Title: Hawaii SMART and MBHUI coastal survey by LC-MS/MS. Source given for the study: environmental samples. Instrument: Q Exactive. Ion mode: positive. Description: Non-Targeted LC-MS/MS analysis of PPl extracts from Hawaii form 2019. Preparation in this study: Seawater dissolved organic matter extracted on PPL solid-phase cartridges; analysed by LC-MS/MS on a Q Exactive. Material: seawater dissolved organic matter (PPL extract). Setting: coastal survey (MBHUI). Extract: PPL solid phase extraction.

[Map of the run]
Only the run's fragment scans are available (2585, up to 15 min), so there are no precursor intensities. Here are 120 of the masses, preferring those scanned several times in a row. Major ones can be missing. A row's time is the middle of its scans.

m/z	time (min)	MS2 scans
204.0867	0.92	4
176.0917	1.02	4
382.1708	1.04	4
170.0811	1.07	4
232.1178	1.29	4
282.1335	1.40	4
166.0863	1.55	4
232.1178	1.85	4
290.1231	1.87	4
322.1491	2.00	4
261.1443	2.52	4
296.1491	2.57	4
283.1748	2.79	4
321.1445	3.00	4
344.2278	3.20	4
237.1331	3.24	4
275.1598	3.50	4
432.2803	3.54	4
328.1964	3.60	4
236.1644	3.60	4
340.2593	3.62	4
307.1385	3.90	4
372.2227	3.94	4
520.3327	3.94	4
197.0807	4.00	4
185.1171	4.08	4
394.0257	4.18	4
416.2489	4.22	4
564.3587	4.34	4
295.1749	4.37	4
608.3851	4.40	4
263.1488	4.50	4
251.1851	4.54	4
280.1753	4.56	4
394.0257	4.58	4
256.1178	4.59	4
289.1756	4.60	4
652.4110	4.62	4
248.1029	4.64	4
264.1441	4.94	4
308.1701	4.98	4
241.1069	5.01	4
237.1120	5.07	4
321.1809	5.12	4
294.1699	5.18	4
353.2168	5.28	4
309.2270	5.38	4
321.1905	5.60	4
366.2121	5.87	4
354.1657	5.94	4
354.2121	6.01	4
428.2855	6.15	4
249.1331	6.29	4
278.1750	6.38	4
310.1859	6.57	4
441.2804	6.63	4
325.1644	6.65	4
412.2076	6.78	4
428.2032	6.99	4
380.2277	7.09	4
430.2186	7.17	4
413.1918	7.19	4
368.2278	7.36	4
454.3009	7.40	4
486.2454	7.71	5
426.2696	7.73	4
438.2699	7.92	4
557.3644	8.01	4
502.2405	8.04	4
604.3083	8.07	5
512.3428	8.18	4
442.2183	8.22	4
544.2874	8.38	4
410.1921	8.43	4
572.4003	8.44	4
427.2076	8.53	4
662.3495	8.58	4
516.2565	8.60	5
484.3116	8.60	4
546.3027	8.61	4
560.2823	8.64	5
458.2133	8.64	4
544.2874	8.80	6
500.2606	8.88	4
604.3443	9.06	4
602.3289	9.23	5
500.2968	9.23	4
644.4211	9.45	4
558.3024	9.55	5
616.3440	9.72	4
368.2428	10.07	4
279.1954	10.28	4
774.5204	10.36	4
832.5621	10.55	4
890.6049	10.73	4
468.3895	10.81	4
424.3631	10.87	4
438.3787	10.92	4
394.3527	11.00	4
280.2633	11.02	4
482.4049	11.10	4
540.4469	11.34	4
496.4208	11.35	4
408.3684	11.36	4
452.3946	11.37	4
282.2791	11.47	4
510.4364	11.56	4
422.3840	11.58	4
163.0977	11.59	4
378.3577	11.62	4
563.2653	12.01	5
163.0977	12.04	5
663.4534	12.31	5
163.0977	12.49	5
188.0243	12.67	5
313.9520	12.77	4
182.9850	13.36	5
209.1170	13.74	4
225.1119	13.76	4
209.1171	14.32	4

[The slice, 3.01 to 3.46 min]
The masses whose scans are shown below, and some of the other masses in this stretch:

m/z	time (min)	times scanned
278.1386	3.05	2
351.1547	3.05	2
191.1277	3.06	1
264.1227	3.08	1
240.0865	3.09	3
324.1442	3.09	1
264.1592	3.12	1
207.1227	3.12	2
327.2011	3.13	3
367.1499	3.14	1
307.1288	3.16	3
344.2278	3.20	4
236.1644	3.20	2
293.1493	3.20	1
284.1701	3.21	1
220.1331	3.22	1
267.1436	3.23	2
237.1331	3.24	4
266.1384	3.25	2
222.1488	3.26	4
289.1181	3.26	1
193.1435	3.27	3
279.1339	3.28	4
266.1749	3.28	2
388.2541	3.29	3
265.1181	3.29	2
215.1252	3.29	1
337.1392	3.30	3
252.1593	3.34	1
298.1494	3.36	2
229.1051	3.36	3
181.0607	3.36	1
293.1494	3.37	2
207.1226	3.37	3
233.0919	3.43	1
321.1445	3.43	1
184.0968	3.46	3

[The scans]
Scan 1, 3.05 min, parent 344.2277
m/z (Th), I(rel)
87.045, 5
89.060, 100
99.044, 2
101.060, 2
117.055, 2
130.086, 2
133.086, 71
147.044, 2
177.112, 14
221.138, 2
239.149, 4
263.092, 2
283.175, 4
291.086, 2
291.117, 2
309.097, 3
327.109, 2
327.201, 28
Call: heptaethylene glycol, OCCOCCOCCOCCOCCOCCOCCO; C14H30O8, [M+NH4]+. No standard was run. Class: Organooxygen compounds.
Annotated peaks:
  87.045 C4H7O2+
  89.060 C4H9O2+ from *CCOCCO
  133.086 C6H13O3+ from *CCOCCOCCO
  177.112 C8H17O4+ from *CCOCCOCCOCCO
Chance of each structure for C14H30O8 [M+NH4]+:
  heptaethylene glycol, OCCOCCOCCOCCOCCOCCOCCO, p=0.95
  other, p=0.05

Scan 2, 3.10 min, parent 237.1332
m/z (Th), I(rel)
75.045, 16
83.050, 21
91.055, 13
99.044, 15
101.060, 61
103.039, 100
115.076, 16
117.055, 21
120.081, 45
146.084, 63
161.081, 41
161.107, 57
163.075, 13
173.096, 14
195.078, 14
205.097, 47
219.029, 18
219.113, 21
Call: Low-mass fragments fit 161.107 C10H13N2+, 161.081 C7H13O4+, 120.081 C8H10N+, 117.055 C5H9O3+, 115.076 C6H11O2+, 103.039 C4H7O3+, 101.060 C5H9O2+, 91.055 C7H7+, 83.050 C5H7O+, 75.045 C3H7O2+. Often a marker: 120.081 (phenylalanine immonium); isomers are possible.

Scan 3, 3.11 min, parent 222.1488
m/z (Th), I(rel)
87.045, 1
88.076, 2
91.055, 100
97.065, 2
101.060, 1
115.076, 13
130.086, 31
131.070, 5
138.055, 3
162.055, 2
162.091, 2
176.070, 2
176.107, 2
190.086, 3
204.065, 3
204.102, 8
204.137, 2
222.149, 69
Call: Ion formula C13H20NO2+; adduct and structure open.
Annotated peaks:
  91.055 C7H7+
  115.076 C6H11O2+
  130.086 C6H12NO2+ (loss of C7H8)
  222.149 C13H20NO2+ (precursor)

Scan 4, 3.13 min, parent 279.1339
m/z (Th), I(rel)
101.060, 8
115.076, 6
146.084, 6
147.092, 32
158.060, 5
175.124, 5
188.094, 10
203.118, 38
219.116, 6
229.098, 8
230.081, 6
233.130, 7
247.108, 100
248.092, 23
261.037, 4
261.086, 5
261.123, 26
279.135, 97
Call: Ion formula C14H19N2O4+; adduct and structure open.
Annotated peaks:
  101.060 C5H9O2+
  115.076 C6H11O2+
  147.092 C9H11N2+
  158.060 C10H8NO+
  175.124 C11H15N2+
  203.118 C12H15N2O+ (loss of C2H4O3)
  229.098 C13H13N2O2+
  247.108 C13H15N2O3+ (loss of CH4O)
  248.092 C13H14NO4+ (loss of CH5N)
  261.123 C14H17N2O3+ (loss of H2O)
  279.135 C14H19N2O4+ (precursor)

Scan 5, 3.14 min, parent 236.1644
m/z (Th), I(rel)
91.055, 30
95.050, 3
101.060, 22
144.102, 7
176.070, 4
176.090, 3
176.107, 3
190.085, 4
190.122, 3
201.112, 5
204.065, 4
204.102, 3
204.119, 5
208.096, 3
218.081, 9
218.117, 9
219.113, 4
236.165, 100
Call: Ion formula C14H22NO2+; adduct and structure open. This scan alone may not settle the call.
Annotated peaks:
  91.055 C7H7+
  95.050 C6H7O+
  101.060 C5H9O2+
  144.102 C7H14NO2+ (loss of C7H8)
  176.107 C11H14NO+ (loss of C3H8O)
  236.165 C14H22NO2+ (precursor)
Chance of each structure for C14H21NO2 [M+H]+:
  5-(1-phenylpropan-2-ylamino)pentanoic acid, CC(Cc1ccccc1)NCCCCC(=O)O, p=0.17
  3-methyl-2-(1-phenylpropan-2-ylamino)butanoic acid, CC(Cc1ccccc1)NC(C(=O)O)C(C)C, p=0.04
  other, p=0.79

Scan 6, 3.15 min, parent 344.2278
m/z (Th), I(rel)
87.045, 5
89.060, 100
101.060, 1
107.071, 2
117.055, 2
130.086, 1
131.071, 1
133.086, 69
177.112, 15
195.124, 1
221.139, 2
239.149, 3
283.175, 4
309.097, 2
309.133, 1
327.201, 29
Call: heptaethylene glycol, OCCOCCOCCOCCOCCOCCOCCO; C14H30O8, [M+NH4]+. No standard was run. Class: Organooxygen compounds.
Annotated peaks:
  87.045 C4H7O2+
  89.060 C4H9O2+ from *CCOCCO
  133.086 C6H13O3+ from *CCOCCOCCO
  177.112 C8H17O4+ from *CCOCCOCCOCCO
  327.201 C14H31O8+ (loss of NH3)
Chance of each structure for C14H30O8 [M+NH4]+:
  heptaethylene glycol, OCCOCCOCCOCCOCCOCCOCCO, p=0.96
  other, p=0.04

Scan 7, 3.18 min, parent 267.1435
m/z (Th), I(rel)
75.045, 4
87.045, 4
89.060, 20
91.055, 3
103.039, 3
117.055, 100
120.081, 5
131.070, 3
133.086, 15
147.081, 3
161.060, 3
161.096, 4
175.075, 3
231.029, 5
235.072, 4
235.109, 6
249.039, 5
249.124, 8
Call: C11H23O7+; most likely C11H22O7 as [M+H]+. No structure assigned. Class: Carboxylic acids and derivatives.
Annotated peaks:
  87.045 C4H7O2+
  89.060 C4H9O2+
  117.055 C5H9O3+
  133.086 C6H13O3+
Chance of each structure for C11H22O7 [M+H]+:
  COC(=O)COCCOCCOCCOCCO, p=0.22
  other, p=0.78

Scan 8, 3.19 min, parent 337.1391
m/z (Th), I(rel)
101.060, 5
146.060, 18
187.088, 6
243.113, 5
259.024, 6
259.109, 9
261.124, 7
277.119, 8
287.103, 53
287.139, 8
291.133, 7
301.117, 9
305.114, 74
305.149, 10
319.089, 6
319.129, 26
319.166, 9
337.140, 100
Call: C16H21N2O6+; most likely C16H20N2O6 as [M+H]+. No structure assigned.
Annotated peaks:
  101.060 C5H9O2+
  146.060 C9H8NO+
  243.113 C14H15N2O2+ (loss of C2H6O4)
  259.109 C14H15N2O3+ (loss of C2H6O3)
  261.124 C14H17N2O3+ (loss of C2H4O3)
  277.119 C14H17N2O4+ (loss of C2H4O2)
  287.103 C15H15N2O4+
  305.114 C15H17N2O5+ (loss of CH4O)
  319.129 C16H19N2O5+ (loss of H2O)
  337.140 C16H21N2O6+ (precursor)

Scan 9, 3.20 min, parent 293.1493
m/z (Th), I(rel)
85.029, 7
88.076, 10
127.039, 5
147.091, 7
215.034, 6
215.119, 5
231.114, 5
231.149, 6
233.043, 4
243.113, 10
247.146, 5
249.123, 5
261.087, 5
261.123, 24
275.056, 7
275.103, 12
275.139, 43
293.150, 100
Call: Ion formula C15H21N2O4+; adduct and structure open.
Annotated peaks:
  85.029 C4H5O2+
  88.076 C4H10NO+
  127.039 C6H7O3+
  147.091 C9H11N2+
  215.119 C13H15N2O+ (loss of C2H6O3)
  231.114 C13H15N2O2+ (loss of C2H6O2)
  231.149 C14H19N2O+ (loss of CH2O3)
  243.113 C14H15N2O2+
  247.146 C14H19N2O2+ (loss of CH2O2)
  249.123 C13H17N2O3+ (loss of C2H4O)
  261.123 C14H17N2O3+ (loss of CH4O)
  275.139 C15H19N2O3+ (loss of H2O)
  293.150 C15H21N2O4+ (precursor)

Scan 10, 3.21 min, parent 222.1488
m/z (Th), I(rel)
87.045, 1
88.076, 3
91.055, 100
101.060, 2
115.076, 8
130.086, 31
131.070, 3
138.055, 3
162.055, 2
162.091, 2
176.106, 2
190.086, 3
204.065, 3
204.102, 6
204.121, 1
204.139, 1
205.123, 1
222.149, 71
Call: Ion formula C13H20NO2+; adduct and structure open.
Annotated peaks:
  91.055 C7H7+
  115.076 C6H11O2+
  130.086 C6H12NO2+ (loss of C7H8)
  222.149 C13H20NO2+ (precursor)

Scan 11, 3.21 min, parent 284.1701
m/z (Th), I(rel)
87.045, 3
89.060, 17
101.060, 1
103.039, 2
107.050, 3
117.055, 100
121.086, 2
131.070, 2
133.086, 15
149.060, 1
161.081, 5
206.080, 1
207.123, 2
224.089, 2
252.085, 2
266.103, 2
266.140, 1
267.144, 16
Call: Comes out with scan 7, and together they fit one molecule, C11H22O7, as [M+H]+ there and [M+NH4]+ here. Tentatively COC(=O)COCCOCCOCCOCCO (C11H22O7, [M+NH4]+). Class: Carboxylic acids and derivatives.
Annotated peaks:
  89.060 C4H9O2+
  117.055 C5H9O3+
  133.086 C6H13O3+
  267.144 C11H23O7+ (loss of NH3)
Chance of each structure for C11H22O7 [M+NH4]+:
  COC(=O)COCCOCCOCCOCCO, p=0.69
  other, p=0.31

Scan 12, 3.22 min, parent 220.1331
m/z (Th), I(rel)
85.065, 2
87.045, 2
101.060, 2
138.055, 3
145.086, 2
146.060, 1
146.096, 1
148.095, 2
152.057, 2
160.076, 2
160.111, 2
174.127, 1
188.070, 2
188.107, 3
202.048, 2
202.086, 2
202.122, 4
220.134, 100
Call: C13H18NO2+; most likely C13H17NO2 as [M+H]+. No structure assigned.
Annotated peaks:
  85.065 C5H9O+
  87.045 C4H7O2+
  101.060 C5H9O2+
  138.055 C7H8NO2+ (loss of C6H10)
  146.060 C9H8NO+ (loss of C4H10O)
  146.096 C10H12N+ (loss of C3H6O2)
  160.076 C10H10NO+ (loss of C3H8O)
  202.122 C13H16NO+ (loss of H2O)
  220.134 C13H18NO2+ (precursor)
Chance of each structure for C13H17NO2 [M+H]+:
  alminoprofen, C=C(C)CNc1ccc(C(C)C(=O)O)cc1, p=0.19
  Dihydrosecurinine, O=C1CC2=CCC3CC2(O1)C1CCCCN31, p=0.03
  other, p=0.78

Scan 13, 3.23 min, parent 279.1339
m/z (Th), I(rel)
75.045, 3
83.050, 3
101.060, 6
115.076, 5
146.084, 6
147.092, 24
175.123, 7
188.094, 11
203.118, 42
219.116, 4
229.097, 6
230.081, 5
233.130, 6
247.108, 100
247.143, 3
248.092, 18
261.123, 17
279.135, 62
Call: Ion formula C14H19N2O4+; adduct and structure open.
Annotated peaks:
  101.060 C5H9O2+
  115.076 C6H11O2+
  147.092 C9H11N2+
  175.123 C11H15N2+
  188.094 C11H12N2O+•
  203.118 C12H15N2O+ (loss of C2H4O3)
  229.097 C13H13N2O2+
  247.108 C13H15N2O3+ (loss of CH4O)
  248.092 C13H14NO4+ (loss of CH5N)
  279.135 C14H19N2O4+ (precursor)

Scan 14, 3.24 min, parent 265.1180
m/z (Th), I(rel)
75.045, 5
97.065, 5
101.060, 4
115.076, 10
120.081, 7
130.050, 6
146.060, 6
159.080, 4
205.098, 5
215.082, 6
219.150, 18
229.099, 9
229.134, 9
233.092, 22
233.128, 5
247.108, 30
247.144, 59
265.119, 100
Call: Best ion formula, uncertain: C13H17N2O4+.

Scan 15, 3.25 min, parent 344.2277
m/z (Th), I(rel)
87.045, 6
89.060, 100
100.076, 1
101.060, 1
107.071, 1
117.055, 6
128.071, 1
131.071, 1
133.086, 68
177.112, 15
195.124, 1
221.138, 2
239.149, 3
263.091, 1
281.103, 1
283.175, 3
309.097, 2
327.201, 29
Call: heptaethylene glycol, OCCOCCOCCOCCOCCOCCOCCO; C14H30O8, [M+NH4]+. No standard was run. Class: Organooxygen compounds.
Annotated peaks:
  87.045 C4H7O2+
  89.060 C4H9O2+ from *CCOCCO
  117.055 C5H9O3+
  133.086 C6H13O3+ from *CCOCCOCCO
  177.112 C8H17O4+ from *CCOCCOCCOCCO
Chance of each structure for C14H30O8 [M+NH4]+:
  heptaethylene glycol, OCCOCCOCCOCCOCCOCCOCCO, p=0.96
  other, p=0.04

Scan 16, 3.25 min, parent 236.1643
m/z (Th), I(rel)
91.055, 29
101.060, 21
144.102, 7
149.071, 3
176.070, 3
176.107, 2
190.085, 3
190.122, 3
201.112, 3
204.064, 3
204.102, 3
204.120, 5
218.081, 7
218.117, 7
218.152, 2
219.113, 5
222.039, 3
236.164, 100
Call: Ion formula C14H22NO2+; adduct and structure open. This scan alone may not settle the call.
Annotated peaks:
  91.055 C7H7+
  101.060 C5H9O2+
  144.102 C7H14NO2+ (loss of C7H8)
  176.107 C11H14NO+ (loss of C3H8O)
  236.164 C14H22NO2+ (precursor)
Chance of each structure for C14H21NO2 [M+H]+:
  5-(1-phenylpropan-2-ylamino)pentanoic acid, CC(Cc1ccccc1)NCCCCC(=O)O, p=0.17
  3-methyl-2-(1-phenylpropan-2-ylamino)butanoic acid, CC(Cc1ccccc1)NC(C(=O)O)C(C)C, p=0.04
  other, p=0.79

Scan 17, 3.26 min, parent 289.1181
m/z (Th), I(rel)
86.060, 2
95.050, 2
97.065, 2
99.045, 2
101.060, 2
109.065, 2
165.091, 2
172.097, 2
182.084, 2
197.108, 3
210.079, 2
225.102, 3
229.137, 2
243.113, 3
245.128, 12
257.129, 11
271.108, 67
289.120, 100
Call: C15H17N2O4+; most likely C15H16N2O4 as [M+H]+. No structure assigned.

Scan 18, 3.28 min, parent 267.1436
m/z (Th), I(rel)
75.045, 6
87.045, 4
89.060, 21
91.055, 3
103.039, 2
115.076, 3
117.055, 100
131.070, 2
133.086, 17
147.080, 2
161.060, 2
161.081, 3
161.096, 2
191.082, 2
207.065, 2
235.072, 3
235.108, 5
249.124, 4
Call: Appears at about the same time as scan 11, and the two masses fit one molecule, C11H22O7, as [M+NH4]+ there and [M+H]+ here. The ion is then C11H23O7+.
Annotated peaks:
  75.045 C3H7O2+
  87.045 C4H7O2+
  89.060 C4H9O2+
  117.055 C5H9O3+
  133.086 C6H13O3+
Chance of each structure for C11H22O7 [M+H]+:
  COC(=O)COCCOCCOCCOCCO, p=0.37
  other, p=0.63

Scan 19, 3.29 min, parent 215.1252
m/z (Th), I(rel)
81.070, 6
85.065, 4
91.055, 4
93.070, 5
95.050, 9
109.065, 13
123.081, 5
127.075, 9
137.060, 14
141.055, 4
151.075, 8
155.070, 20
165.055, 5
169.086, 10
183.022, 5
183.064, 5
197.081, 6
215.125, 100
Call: Low-mass fragments fit 155.070 C8H11O3+, 141.055 C7H9O3+.

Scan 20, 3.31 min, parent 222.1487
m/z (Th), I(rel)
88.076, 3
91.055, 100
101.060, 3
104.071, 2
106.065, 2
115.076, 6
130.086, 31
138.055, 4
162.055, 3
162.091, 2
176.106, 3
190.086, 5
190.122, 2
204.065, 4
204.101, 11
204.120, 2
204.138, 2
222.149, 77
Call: Ion formula C13H20NO2+; adduct and structure open.
Annotated peaks:
  91.055 C7H7+
  115.076 C6H11O2+
  130.086 C6H12NO2+ (loss of C7H8)
  222.149 C13H20NO2+ (precursor)

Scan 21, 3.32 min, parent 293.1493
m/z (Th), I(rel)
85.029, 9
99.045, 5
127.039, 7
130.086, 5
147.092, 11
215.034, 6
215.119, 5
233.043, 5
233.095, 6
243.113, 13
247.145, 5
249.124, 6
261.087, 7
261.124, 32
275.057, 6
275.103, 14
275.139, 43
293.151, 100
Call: Ion formula C15H21N2O4+; adduct and structure open.
Annotated peaks:
  85.029 C4H5O2+
  99.045 C5H7O2+
  127.039 C6H7O3+
  130.086 C6H12NO2+
  147.092 C9H11N2+
  215.119 C13H15N2O+ (loss of C2H6O3)
  243.113 C14H15N2O2+
  247.145 C14H19N2O2+ (loss of CH2O2)
  249.124 C13H17N2O3+ (loss of C2H4O)
  261.124 C14H17N2O3+ (loss of CH4O)
  275.139 C15H19N2O3+ (loss of H2O)
  293.151 C15H21N2O4+ (precursor)

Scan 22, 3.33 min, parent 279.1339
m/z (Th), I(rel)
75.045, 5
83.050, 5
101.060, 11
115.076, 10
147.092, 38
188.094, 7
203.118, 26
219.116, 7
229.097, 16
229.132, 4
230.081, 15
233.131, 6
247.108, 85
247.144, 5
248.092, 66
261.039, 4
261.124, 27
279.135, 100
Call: Ion formula C14H19N2O4+; adduct and structure open.
Annotated peaks:
  75.045 C3H7O2+
  83.050 C5H7O+
  101.060 C5H9O2+
  115.076 C6H11O2+
  147.092 C9H11N2+
  203.118 C12H15N2O+ (loss of C2H4O3)
  229.097 C13H13N2O2+
  230.081 C13H12NO3+
  247.108 C13H15N2O3+ (loss of CH4O)
  248.092 C13H14NO4+ (loss of CH5N)
  261.124 C14H17N2O3+ (loss of H2O)
  279.135 C14H19N2O4+ (precursor)

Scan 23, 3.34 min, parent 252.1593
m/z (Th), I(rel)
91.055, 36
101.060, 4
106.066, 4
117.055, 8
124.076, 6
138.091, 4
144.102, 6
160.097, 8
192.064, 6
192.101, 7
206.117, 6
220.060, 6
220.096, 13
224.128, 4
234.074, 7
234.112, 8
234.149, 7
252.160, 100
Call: Ion formula C14H22NO3+; adduct and structure open.
Annotated peaks:
  91.055 C7H7+
  101.060 C5H9O2+
  106.066 C7H8N+
  117.055 C5H9O3+
  124.076 C7H10NO+
  138.091 C8H12NO+
  144.102 C7H14NO2+
  160.097 C7H14NO3+ (loss of C7H8)
  206.117 C12H16NO2+ (loss of C2H6O)
  234.149 C14H20NO2+ (loss of H2O)
  252.160 C14H22NO3+ (precursor)

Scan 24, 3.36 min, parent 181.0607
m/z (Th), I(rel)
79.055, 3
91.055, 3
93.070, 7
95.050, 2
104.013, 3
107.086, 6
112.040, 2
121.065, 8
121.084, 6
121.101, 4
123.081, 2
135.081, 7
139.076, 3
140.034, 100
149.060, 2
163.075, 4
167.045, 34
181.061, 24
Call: Ion formula C8H9N2O3+; adduct and structure open. Class: Pyridines and derivatives.
Annotated peaks:
  93.070 C7H9+ (loss of CN2O3)
  140.034 C6H6NO3+ (loss of C2H3N)
  167.045 C7H7N2O3+ (loss of CH2)
  181.061 C8H9N2O3+ (precursor)

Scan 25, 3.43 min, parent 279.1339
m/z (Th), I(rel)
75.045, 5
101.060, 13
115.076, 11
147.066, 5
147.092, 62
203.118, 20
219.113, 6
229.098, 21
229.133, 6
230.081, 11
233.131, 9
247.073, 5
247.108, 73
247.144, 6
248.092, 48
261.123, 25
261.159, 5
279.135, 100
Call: Ion formula C14H19N2O4+; adduct and structure open.
Annotated peaks:
  75.045 C3H7O2+
  101.060 C5H9O2+
  115.076 C6H11O2+
  147.066 C6H11O4+
  147.092 C9H11N2+
  203.118 C12H15N2O+ (loss of C2H4O3)
  219.113 C12H15N2O2+ (loss of C2H4O2)
  229.098 C13H13N2O2+
  247.108 C13H15N2O3+ (loss of CH4O)
  248.092 C13H14NO4+ (loss of CH5N)
  279.135 C14H19N2O4+ (precursor)

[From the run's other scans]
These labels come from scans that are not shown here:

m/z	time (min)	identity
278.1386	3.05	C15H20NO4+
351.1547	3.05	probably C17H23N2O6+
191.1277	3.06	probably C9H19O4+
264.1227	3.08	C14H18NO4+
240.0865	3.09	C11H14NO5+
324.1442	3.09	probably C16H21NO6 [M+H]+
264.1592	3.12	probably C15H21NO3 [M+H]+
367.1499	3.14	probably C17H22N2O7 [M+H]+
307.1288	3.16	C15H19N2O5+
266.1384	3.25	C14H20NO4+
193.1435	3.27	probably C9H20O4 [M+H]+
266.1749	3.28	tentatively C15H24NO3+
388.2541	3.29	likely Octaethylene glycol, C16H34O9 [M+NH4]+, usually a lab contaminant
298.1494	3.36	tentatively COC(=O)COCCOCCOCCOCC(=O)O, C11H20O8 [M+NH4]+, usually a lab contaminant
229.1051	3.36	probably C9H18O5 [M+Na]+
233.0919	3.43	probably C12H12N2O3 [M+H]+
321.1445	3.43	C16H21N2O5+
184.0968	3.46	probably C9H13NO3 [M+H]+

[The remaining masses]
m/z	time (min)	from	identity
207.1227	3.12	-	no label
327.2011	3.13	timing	probably [M+H]+ of the molecule that gives 344.2278 (heptaethylene glycol), usually a lab contaminant
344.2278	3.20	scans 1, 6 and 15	heptaethylene glycol, C14H30O8 [M+NH4]+, usually a lab contaminant
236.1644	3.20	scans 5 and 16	probably C14H22NO2+
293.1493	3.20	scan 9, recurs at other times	C15H21N2O4+ (perhaps background, or a peak's tail)
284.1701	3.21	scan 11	tentatively COC(=O)COCCOCCOCCOCCO, C11H22O7 [M+NH4]+, usually a lab contaminant
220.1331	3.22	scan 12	probably C13H17NO2 [M+H]+
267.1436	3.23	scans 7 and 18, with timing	probably [M+H]+ of the molecule that gives 284.1701 (tentatively COC(=O)COCCOCCOCCOCCO), usually a lab contaminant
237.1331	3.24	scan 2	no label
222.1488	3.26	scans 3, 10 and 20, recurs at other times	C13H20NO2+ (perhaps background, or a peak's tail)
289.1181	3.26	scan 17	probably C15H16N2O4 [M+H]+
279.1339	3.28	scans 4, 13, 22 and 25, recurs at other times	C14H19N2O4+ (perhaps background, or a peak's tail)
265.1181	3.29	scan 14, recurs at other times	tentatively C13H17N2O4+ (perhaps background, or a peak's tail)
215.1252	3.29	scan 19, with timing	probably [M+Na]+ of the molecule that gives 193.1435 (C9H20O4)
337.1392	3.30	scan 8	probably C16H20N2O6 [M+H]+
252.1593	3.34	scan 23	C14H22NO3+
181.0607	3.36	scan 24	C8H9N2O3+
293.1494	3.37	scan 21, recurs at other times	C15H21N2O4+ (perhaps background, or a peak's tail)
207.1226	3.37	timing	probably [M+H]+ of the molecule that gives 229.1051 (C9H18O5)

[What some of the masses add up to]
- At 3.20 min, 2 masses probably come from one molecule, heptaethylene glycol (C14H30O8), usually a lab contaminant: 344.2278 [M+NH4]+ and 327.2011 [M+H]+.
- At 3.21 min, 2 masses probably come from one molecule, tentatively COC(=O)COCCOCCOCCOCCO (C11H22O7), usually a lab contaminant: 284.1701 [M+NH4]+ and 267.1436 [M+H]+.
- At 3.27 min, 2 masses probably come from one molecule, C9H20O4: 193.1435 [M+H]+ and 215.1252 [M+Na]+.
- At 3.36 min, 2 masses probably come from one molecule, C9H18O5: 229.1051 [M+Na]+ and 207.1226 [M+H]+.